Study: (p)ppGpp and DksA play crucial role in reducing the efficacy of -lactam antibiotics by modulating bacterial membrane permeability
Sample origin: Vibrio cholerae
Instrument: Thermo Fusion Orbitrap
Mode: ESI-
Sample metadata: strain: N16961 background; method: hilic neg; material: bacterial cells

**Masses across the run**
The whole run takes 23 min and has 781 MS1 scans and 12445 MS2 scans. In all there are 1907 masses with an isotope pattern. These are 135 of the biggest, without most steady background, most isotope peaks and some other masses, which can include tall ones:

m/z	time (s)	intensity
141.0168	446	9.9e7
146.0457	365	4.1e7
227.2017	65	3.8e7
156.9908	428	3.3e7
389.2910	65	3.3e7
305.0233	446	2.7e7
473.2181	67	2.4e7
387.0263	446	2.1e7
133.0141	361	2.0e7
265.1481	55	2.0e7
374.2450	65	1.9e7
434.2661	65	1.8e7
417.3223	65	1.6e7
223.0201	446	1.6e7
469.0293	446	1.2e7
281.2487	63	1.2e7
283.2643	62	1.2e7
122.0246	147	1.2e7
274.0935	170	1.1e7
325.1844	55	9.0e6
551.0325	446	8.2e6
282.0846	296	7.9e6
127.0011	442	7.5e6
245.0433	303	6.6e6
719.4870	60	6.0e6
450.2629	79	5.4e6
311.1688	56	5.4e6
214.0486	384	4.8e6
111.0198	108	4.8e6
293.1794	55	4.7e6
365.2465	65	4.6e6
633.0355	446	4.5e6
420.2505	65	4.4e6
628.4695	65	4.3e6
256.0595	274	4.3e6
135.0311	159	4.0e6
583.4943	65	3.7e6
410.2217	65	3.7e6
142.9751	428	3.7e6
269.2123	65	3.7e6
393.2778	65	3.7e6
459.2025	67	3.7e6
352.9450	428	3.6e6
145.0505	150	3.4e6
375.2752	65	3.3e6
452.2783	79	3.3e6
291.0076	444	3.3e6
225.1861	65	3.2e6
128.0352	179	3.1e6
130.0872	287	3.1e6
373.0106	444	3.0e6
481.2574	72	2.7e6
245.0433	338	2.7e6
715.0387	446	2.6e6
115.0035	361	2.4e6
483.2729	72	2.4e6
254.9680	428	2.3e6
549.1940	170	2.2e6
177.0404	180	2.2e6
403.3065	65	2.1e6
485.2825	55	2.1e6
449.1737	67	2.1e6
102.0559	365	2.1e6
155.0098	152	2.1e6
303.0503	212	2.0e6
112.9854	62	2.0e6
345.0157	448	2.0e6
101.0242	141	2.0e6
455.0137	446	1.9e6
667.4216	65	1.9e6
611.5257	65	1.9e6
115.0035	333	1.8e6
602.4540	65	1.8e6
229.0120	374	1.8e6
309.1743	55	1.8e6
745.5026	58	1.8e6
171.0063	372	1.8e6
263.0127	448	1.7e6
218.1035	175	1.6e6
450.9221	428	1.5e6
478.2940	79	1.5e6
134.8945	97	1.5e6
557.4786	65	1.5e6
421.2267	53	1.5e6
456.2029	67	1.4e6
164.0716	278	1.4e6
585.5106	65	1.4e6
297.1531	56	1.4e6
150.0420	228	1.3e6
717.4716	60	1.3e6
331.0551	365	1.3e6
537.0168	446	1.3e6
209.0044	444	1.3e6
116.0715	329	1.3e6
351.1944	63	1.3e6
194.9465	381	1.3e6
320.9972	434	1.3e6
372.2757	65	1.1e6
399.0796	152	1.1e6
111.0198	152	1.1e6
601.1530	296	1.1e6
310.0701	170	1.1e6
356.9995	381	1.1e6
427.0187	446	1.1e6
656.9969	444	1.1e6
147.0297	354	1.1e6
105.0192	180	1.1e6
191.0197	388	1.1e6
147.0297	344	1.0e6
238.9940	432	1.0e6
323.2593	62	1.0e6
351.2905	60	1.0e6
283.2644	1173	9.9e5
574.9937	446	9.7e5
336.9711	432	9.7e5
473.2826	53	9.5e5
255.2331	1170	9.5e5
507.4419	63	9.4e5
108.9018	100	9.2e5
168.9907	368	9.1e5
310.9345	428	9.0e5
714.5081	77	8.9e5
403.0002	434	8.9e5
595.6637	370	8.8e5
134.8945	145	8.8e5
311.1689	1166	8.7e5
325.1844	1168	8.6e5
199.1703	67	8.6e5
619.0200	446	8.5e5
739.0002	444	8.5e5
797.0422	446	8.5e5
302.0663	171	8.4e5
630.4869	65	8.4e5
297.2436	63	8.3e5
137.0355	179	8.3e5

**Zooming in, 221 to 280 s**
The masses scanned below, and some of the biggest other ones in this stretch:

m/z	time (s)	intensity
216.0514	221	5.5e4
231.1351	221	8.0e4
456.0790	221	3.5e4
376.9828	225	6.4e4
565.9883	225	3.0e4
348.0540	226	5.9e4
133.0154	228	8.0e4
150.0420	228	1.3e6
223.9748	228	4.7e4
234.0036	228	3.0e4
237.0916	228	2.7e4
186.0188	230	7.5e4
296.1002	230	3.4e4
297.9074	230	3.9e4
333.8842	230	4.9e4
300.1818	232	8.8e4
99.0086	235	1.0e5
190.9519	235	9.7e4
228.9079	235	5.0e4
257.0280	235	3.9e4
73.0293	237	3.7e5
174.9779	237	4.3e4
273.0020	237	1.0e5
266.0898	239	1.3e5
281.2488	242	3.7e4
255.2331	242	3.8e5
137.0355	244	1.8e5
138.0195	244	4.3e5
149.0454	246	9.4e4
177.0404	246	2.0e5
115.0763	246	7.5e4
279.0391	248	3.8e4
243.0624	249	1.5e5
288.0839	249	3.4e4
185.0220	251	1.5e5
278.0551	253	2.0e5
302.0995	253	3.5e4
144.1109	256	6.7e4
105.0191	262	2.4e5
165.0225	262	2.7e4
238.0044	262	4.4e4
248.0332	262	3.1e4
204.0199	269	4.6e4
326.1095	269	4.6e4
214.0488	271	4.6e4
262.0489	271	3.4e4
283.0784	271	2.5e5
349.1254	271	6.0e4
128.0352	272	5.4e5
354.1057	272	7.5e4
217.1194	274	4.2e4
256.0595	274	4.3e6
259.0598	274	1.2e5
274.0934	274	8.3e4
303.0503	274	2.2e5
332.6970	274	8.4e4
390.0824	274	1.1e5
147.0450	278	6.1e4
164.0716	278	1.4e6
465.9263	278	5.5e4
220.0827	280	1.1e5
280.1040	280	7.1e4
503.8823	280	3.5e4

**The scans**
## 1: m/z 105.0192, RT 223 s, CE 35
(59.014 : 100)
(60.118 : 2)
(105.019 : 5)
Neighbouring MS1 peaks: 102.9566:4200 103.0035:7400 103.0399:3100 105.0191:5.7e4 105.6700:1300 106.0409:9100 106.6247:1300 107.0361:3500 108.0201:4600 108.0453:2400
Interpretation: The ion is C3H5O4-. A better scan would help confirm this.
Annotated peaks: m/z 59.014 C2H3O2- (loss of CH2O2); m/z 105.019 C3H5O4- precursor

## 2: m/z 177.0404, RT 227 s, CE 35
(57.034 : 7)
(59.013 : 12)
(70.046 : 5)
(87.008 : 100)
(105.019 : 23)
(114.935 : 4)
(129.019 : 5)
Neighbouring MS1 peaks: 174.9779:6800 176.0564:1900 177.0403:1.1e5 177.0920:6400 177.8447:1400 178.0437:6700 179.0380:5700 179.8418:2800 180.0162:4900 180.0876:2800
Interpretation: The ion is C6H9O6-.
Annotated peaks: m/z 57.034 C3H5O-; m/z 59.013 C2H3O2-; m/z 87.008 C3H3O3- (loss of C3H6O3); m/z 105.019 C3H5O4- (loss of C3H4O2); m/z 129.019 C5H5O4- (loss of CH4O2)

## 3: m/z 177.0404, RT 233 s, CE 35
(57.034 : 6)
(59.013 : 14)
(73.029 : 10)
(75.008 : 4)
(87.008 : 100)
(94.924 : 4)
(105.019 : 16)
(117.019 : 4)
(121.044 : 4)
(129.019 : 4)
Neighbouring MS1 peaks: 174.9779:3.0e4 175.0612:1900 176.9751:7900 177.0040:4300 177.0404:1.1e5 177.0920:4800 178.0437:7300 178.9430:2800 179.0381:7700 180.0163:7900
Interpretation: C6H10O6, seen as [M-H]-. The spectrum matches 2-keto-3-deoxy-d-gluconic acid, O=C(O)C(=O)CC(O)C(O)CO (MSI level 2).
Annotated peaks: m/z 57.034 C3H5O-; m/z 59.013 C2H3O2- acetate or sugar cross-ring ion; m/z 73.029 C3H5O2-; m/z 87.008 C3H3O3- (loss of C3H6O3); m/z 129.019 C5H5O4- (loss of CH4O2)

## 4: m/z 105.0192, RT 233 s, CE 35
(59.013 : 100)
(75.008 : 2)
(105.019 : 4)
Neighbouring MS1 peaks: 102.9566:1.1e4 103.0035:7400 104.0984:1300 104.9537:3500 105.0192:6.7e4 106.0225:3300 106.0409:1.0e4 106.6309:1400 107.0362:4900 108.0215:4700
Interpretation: The ion is C3H5O4-.
Annotated peaks: m/z 59.013 C2H3O2- (loss of CH2O2); m/z 105.019 C3H5O4- precursor

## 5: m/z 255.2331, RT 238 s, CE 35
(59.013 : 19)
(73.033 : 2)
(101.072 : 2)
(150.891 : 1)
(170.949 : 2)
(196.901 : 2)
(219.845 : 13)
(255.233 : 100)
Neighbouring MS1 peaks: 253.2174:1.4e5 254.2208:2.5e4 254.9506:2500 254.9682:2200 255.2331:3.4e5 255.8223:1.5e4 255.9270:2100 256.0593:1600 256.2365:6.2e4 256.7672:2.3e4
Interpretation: The ion is C16H31O2-.
Annotated peaks: m/z 59.013 C2H3O2-; m/z 255.233 C16H31O2- precursor

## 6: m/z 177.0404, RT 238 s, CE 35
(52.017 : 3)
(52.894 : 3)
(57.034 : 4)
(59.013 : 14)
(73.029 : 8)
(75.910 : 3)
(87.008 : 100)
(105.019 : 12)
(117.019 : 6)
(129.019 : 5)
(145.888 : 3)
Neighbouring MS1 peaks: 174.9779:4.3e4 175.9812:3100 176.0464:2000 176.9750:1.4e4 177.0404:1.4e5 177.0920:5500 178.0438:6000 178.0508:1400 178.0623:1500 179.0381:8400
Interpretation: 2-keto-3-deoxy-d-gluconic acid, C6H10O6, [M-H]-, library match (level 2). SMILES O=C(O)C(=O)CC(O)C(O)CO.
Annotated peaks: m/z 57.034 C3H5O-; m/z 59.013 C2H3O2- acetate or sugar cross-ring ion; m/z 73.029 C3H5O2-; m/z 87.008 C3H3O3- (loss of C3H6O3); m/z 129.019 C5H5O4- (loss of CH4O2)

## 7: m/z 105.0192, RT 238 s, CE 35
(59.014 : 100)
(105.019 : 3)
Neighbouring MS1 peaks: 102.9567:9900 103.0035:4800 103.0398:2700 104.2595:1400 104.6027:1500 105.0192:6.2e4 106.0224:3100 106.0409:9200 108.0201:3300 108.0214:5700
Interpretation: The ion is C3H5O4-.
Annotated peaks: m/z 59.014 C2H3O2- (loss of CH2O2); m/z 105.019 C3H5O4- precursor

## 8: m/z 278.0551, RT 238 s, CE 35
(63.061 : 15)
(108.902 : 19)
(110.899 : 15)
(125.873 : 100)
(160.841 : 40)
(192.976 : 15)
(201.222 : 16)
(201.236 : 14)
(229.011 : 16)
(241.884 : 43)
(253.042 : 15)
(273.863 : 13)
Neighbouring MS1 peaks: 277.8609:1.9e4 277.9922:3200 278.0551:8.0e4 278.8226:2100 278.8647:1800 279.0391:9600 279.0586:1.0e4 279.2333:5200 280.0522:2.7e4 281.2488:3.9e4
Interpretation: Tentative composition C8H13N3O6P-. Much of the strong signal is not assigned to this ion.

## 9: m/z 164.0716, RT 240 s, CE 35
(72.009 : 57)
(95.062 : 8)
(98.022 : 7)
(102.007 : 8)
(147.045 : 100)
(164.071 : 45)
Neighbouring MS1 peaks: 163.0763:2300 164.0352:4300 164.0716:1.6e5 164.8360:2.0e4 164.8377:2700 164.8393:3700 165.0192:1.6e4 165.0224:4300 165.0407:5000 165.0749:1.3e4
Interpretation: Ion C9H10NO2-, likely [M-H]- of C9H11NO2; structure open.
Chance of each structure for C9H11NO2 [M-H]-: Phenylalanine, NC(Cc1ccccc1)C(=O)O (0.32); something else (0.68)
Annotated peaks: m/z 72.009 C2H2NO2- (loss of C7H8); m/z 147.045 C9H7O2- (loss of NH3); m/z 164.071 C9H10NO2- precursor

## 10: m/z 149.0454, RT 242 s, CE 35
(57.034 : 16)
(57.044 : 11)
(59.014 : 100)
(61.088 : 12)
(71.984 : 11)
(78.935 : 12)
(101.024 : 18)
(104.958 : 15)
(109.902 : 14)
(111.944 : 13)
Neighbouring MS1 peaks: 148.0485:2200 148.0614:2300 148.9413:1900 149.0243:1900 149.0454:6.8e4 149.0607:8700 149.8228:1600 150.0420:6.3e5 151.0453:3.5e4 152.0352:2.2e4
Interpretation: Ion C5H9O5-, likely [M-H]- of C5H10O5; structure open.
Chance of each structure for C5H10O5 [M-H]-: 2-deoxy-ribonic acid, O=C(O)CC(O)C(O)CO (0.16); 2-methyl-2,3,3,4-tetrahydroxytetrahydrofuran, CC1(O)OCC(O)C1(O)O (0.10); Apiose, OCC1(O)COC(O)C1O (0.10); something else (0.64)
Annotated peaks: m/z 57.034 C3H5O- (loss of C2H4O4); m/z 59.014 C2H3O2- (loss of C3H6O3); m/z 101.024 C4H5O3- (loss of CH4O2)

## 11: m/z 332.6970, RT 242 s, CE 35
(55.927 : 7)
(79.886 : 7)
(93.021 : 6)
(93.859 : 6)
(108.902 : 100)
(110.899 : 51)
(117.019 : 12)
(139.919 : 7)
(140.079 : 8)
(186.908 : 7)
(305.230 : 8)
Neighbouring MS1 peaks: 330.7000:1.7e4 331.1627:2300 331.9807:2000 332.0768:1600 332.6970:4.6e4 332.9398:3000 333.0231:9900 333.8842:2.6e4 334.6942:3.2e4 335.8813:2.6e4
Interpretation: Reads as inorganic or metal-containing ion. A better scan would help confirm this.

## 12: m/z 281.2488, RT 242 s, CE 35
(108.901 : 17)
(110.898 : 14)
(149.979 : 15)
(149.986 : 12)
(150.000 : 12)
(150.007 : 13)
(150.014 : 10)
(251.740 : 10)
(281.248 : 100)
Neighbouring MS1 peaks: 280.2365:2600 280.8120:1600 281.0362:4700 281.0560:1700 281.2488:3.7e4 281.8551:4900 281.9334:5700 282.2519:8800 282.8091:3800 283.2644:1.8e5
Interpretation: Tentative composition C18H33O2-.

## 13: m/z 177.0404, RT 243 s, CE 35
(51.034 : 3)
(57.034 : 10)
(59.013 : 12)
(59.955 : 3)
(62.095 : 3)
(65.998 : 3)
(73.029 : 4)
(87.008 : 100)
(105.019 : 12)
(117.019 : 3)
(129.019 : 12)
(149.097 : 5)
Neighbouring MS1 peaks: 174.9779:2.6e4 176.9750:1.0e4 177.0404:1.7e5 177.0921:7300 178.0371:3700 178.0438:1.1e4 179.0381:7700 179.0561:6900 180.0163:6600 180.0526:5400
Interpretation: [M-H]- of 2-keto-3-deoxy-d-gluconic acid (C6H10O6); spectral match. C(=O)(CC(O)C(O)CO)C(=O)O.
Annotated peaks: m/z 57.034 C3H5O-; m/z 59.013 C2H3O2- acetate or sugar cross-ring ion; m/z 73.029 C3H5O2-; m/z 87.008 C3H3O3- (loss of C3H6O3); m/z 129.019 C5H5O4- (loss of CH4O2)

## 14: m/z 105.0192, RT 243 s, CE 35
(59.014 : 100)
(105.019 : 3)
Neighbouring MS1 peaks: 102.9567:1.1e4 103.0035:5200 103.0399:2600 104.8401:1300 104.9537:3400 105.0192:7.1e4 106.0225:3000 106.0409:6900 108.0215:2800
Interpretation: The ion is C3H5O4-.
Annotated peaks: m/z 59.014 C2H3O2- (loss of CH2O2); m/z 105.019 C3H5O4- precursor

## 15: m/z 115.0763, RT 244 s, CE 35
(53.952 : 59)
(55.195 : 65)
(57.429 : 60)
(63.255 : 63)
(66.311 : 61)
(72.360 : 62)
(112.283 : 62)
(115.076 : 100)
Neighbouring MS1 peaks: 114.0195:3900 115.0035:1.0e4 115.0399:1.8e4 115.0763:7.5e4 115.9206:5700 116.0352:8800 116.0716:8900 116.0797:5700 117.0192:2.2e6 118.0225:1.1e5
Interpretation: The ion is C6H11O2-. A better scan would help confirm this. Much of the strong signal is not assigned to this ion.

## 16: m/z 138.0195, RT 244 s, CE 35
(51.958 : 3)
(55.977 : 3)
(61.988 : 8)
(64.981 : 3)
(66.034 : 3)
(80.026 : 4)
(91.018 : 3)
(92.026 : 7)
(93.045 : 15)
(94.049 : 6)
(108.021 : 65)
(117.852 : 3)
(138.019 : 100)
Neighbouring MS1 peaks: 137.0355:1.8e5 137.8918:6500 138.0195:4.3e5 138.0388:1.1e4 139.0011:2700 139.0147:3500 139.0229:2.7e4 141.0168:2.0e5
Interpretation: The ion is C6H4NO3-.

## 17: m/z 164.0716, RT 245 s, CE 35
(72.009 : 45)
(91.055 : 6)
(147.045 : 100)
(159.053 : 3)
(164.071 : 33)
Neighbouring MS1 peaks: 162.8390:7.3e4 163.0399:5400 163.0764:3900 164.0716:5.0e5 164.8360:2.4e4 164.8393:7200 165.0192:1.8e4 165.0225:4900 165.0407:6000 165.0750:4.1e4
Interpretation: C9H11NO2, seen as [M-H]-; assigned to Phenylalanine, NC(Cc1ccccc1)C(=O)O.
Chance of each structure for C9H11NO2 [M-H]-: Phenylalanine, NC(Cc1ccccc1)C(=O)O (0.97); something else (0.03)
Annotated peaks: m/z 72.009 C2H2NO2- (loss of C7H8); m/z 91.055 C7H7- (piece *Cc1ccccc1); m/z 147.045 C9H7O2- (loss of NH3); m/z 164.071 C9H10NO2- precursor

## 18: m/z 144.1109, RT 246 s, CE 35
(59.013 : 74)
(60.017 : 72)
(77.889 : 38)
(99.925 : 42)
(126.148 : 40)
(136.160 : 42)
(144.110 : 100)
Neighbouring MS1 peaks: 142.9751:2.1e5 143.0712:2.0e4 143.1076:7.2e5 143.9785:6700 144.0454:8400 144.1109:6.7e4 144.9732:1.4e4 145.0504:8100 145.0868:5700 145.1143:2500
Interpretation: The ion is C8H15O2-. The selected precursor is its M+1 isotope peak.

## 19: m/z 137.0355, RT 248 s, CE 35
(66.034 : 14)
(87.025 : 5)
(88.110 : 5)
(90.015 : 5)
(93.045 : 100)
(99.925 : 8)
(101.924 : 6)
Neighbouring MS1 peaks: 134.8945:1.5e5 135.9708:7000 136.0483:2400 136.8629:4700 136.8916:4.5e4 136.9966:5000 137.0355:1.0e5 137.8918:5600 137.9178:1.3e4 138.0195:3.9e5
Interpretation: Ion C6H5N2O2-, likely [M-H]- of C6H6N2O2; structure open.
Chance of each structure for C6H6N2O2 [M-H]-: Urocanic acid, O=C(O)C=Cc1cnc[nH]1 (0.26); 2-aminonicotinic acid, Nc1ncccc1C(=O)O (0.08); 6-aminonicotinic acid, Nc1ccc(C(=O)O)cn1 (0.03); something else (0.63)
Annotated peaks: m/z 66.034 C4H4N- (loss of C2HNO2); m/z 93.045 C5H5N2- (loss of CO2)

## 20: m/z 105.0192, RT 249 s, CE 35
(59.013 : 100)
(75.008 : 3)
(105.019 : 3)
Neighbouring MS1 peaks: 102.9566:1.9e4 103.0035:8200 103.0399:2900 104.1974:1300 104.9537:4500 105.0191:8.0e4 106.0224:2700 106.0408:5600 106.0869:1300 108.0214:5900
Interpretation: The ion is C3H5O4-.
Annotated peaks: m/z 59.013 C2H3O2- (loss of CH2O2); m/z 105.019 C3H5O4- precursor

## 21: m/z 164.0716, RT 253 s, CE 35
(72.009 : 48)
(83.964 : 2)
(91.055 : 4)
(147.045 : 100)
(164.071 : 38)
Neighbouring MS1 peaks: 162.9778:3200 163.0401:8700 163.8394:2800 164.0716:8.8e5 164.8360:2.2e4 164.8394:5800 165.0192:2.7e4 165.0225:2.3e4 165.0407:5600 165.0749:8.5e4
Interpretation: C9H11NO2, seen as [M-H]-; assigned to Phenylalanine, NC(Cc1ccccc1)C(=O)O.
Chance of each structure for C9H11NO2 [M-H]-: Phenylalanine, NC(Cc1ccccc1)C(=O)O (0.97); something else (0.03)
Annotated peaks: m/z 72.009 C2H2NO2- (loss of C7H8); m/z 91.055 C7H7- (piece *Cc1ccccc1); m/z 147.045 C9H7O2- (loss of NH3); m/z 164.071 C9H10NO2- precursor

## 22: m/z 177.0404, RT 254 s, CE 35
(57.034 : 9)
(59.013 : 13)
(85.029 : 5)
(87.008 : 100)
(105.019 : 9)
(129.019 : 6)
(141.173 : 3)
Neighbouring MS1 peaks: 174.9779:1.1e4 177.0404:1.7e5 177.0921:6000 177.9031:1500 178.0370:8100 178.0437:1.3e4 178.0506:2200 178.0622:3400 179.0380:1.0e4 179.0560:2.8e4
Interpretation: 2-keto-3-deoxy-d-gluconic acid, C6H10O6, [M-H]-, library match (level 2). SMILES O=C(O)C(=O)CC(O)C(O)CO.
Annotated peaks: m/z 57.034 C3H5O-; m/z 59.013 C2H3O2- acetate or sugar cross-ring ion; m/z 85.029 C4H5O2- (loss of C2H4O4); m/z 87.008 C3H3O3- (loss of C3H6O3); m/z 129.019 C5H5O4- (loss of CH4O2)

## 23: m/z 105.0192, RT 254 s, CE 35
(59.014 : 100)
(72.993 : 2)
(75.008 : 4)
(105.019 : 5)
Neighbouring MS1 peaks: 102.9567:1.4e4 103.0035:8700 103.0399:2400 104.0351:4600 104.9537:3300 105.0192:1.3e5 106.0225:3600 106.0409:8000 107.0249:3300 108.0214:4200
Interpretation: The ion is C3H5O4-.
Annotated peaks: m/z 59.014 C2H3O2- (loss of CH2O2); m/z 75.008 C2H3O3- (loss of CH2O); m/z 105.019 C3H5O4- precursor

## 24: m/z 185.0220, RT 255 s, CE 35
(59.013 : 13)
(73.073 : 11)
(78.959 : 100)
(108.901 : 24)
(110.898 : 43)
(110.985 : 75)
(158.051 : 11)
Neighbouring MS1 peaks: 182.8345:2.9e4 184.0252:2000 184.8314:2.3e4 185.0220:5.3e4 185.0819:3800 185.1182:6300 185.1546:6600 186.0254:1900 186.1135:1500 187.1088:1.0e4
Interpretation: This mass peaks at the same time as that of scan 10, and together they fit one molecule, C5H10O5, as [M-H]- there and [M+Cl]- here. Without that clue: The ion is C4H10O6P-.
Annotated peaks: m/z 59.013 C2H3O2-; m/z 78.959 O3P-; m/z 110.985 CH4O4P- (loss of C3H6O2)

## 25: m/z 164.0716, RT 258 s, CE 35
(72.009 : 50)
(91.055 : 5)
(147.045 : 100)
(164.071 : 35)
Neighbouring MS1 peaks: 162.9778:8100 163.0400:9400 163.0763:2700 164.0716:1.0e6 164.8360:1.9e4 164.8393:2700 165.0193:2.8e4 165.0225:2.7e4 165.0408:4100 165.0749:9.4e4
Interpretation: C9H11NO2, seen as [M-H]-; assigned to Phenylalanine, NC(Cc1ccccc1)C(=O)O. Likely class: Carboxylic acids and derivatives.
Chance of each structure for C9H11NO2 [M-H]-: Phenylalanine, NC(Cc1ccccc1)C(=O)O (0.97); something else (0.03)
Annotated peaks: m/z 72.009 C2H2NO2- (loss of C7H8); m/z 91.055 C7H7- (piece *Cc1ccccc1); m/z 147.045 C9H7O2- (loss of NH3); m/z 164.071 C9H10NO2- precursor

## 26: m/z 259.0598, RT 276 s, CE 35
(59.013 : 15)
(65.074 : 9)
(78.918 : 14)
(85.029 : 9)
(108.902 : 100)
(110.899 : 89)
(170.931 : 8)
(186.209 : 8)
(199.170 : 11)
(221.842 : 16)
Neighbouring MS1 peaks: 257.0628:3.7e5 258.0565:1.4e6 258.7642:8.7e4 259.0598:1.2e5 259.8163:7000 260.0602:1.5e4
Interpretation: Reads as inorganic or metal-containing ion.

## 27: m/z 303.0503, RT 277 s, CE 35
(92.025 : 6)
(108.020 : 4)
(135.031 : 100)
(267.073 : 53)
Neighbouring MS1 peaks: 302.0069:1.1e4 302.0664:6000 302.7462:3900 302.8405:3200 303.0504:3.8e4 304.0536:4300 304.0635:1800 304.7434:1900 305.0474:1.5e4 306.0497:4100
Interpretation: [M+Cl]- of C10H12N4O5, probably Inosine, O=c1nc[nH]c2c1ncn2C1OC(CO)C(O)C1O.
Chance of each structure for C10H12N4O5 [M+Cl]-: Inosine, O=c1nc[nH]c2c1ncn2C1OC(CO)C(O)C1O (0.78); something else (0.22)
Annotated peaks: m/z 92.025 C4H2N3-; m/z 135.031 C5H3N4O- (piece *n1cnc2c(=O)nc[nH]c21); m/z 267.073 C10H11N4O5- (loss of HCl)

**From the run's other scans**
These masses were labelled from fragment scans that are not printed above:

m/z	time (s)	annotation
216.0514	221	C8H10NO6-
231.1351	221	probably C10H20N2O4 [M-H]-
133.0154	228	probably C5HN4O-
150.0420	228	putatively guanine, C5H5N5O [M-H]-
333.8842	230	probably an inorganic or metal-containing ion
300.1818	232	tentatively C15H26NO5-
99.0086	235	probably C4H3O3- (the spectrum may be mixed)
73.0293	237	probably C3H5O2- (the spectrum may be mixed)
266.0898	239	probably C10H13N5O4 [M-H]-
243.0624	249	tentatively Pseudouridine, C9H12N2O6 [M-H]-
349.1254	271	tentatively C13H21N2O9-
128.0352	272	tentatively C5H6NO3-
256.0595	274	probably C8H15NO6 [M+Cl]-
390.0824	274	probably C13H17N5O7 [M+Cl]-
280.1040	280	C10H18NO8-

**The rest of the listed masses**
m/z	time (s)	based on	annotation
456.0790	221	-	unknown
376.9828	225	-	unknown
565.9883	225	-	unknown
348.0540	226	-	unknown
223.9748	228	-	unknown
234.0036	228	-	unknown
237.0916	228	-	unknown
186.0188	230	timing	probably [M+Cl]- of the molecule that gives 150.0420 (putatively guanine)
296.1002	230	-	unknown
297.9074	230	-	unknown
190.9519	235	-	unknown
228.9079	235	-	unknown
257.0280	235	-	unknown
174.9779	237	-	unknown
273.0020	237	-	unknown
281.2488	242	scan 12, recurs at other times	tentatively C18H33O2- (perhaps background, or a peak's tail)
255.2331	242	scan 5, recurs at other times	C16H31O2- (perhaps background, or a peak's tail)
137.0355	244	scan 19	probably C6H6N2O2 [M-H]-
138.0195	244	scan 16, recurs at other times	probably C6H4NO3- (perhaps background, or a peak's tail)
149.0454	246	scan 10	probably C5H10O5 [M-H]-
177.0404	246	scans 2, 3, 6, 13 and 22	putatively 2-keto-3-deoxy-d-gluconic acid, C6H10O6 [M-H]-
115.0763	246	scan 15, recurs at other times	probably C6H11O2- (the spectrum may be mixed) (perhaps background, or a peak's tail)
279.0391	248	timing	probably [M+Cl]- of the molecule that gives 243.0624 (tentatively Pseudouridine)
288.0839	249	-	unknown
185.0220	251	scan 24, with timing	C4H10O6P-, though it may just be [M+Cl]- of the molecule that gives 149.0454 (C5H10O5)
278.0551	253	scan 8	tentatively C8H13N3O6P- (the spectrum may be mixed)
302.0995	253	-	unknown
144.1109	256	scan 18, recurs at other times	perhaps an isotope peak of C8H15O2- (perhaps background, or a peak's tail)
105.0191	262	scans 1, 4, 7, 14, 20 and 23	probably C3H5O4-
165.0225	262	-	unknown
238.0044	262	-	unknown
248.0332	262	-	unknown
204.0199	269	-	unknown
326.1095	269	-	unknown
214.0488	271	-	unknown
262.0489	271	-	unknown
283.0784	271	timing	probably [M+NO3]- of the molecule that gives 256.0595 (C8H15NO6)
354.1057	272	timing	probably [M-H]- of the molecule that gives 390.0824 (C13H17N5O7)
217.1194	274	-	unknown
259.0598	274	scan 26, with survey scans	probably an isotope peak of 256.0595
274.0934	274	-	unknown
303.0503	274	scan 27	likely Inosine, C10H12N4O5 [M+Cl]-
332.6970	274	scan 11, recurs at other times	probably an inorganic or metal-containing ion (perhaps background, or a peak's tail)
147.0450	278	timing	probably an in-source fragment of the molecule that gives 164.0716 (Phenylalanine)
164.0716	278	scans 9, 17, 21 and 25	Phenylalanine, C9H11NO2 [M-H]-
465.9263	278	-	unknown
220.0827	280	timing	probably [M-H]- of the molecule that gives 256.0595 (C8H15NO6)
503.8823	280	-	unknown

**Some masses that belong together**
- At 228 s, 2 masses probably come from one molecule, putatively guanine (C5H5N5O): 150.0420 [M-H]- and 186.0188 [M+Cl]-.
- At 249 s, 2 masses probably come from one molecule, tentatively Pseudouridine (C9H12N2O6): 243.0624 [M-H]- and 279.0391 [M+Cl]-.
- At 274 s, 3 masses probably come from one molecule, C8H15NO6: 256.0595 [M+Cl]-, 220.0827 [M-H]- and 283.0784 [M+NO3]-.
- At 274 s, 2 masses probably come from one molecule, C13H17N5O7: 390.0824 [M+Cl]- and 354.1057 [M-H]-.
- At 278 s, 2 masses probably come from one molecule, Phenylalanine (C9H11NO2): 164.0716 [M-H]- and 147.0450 fragment.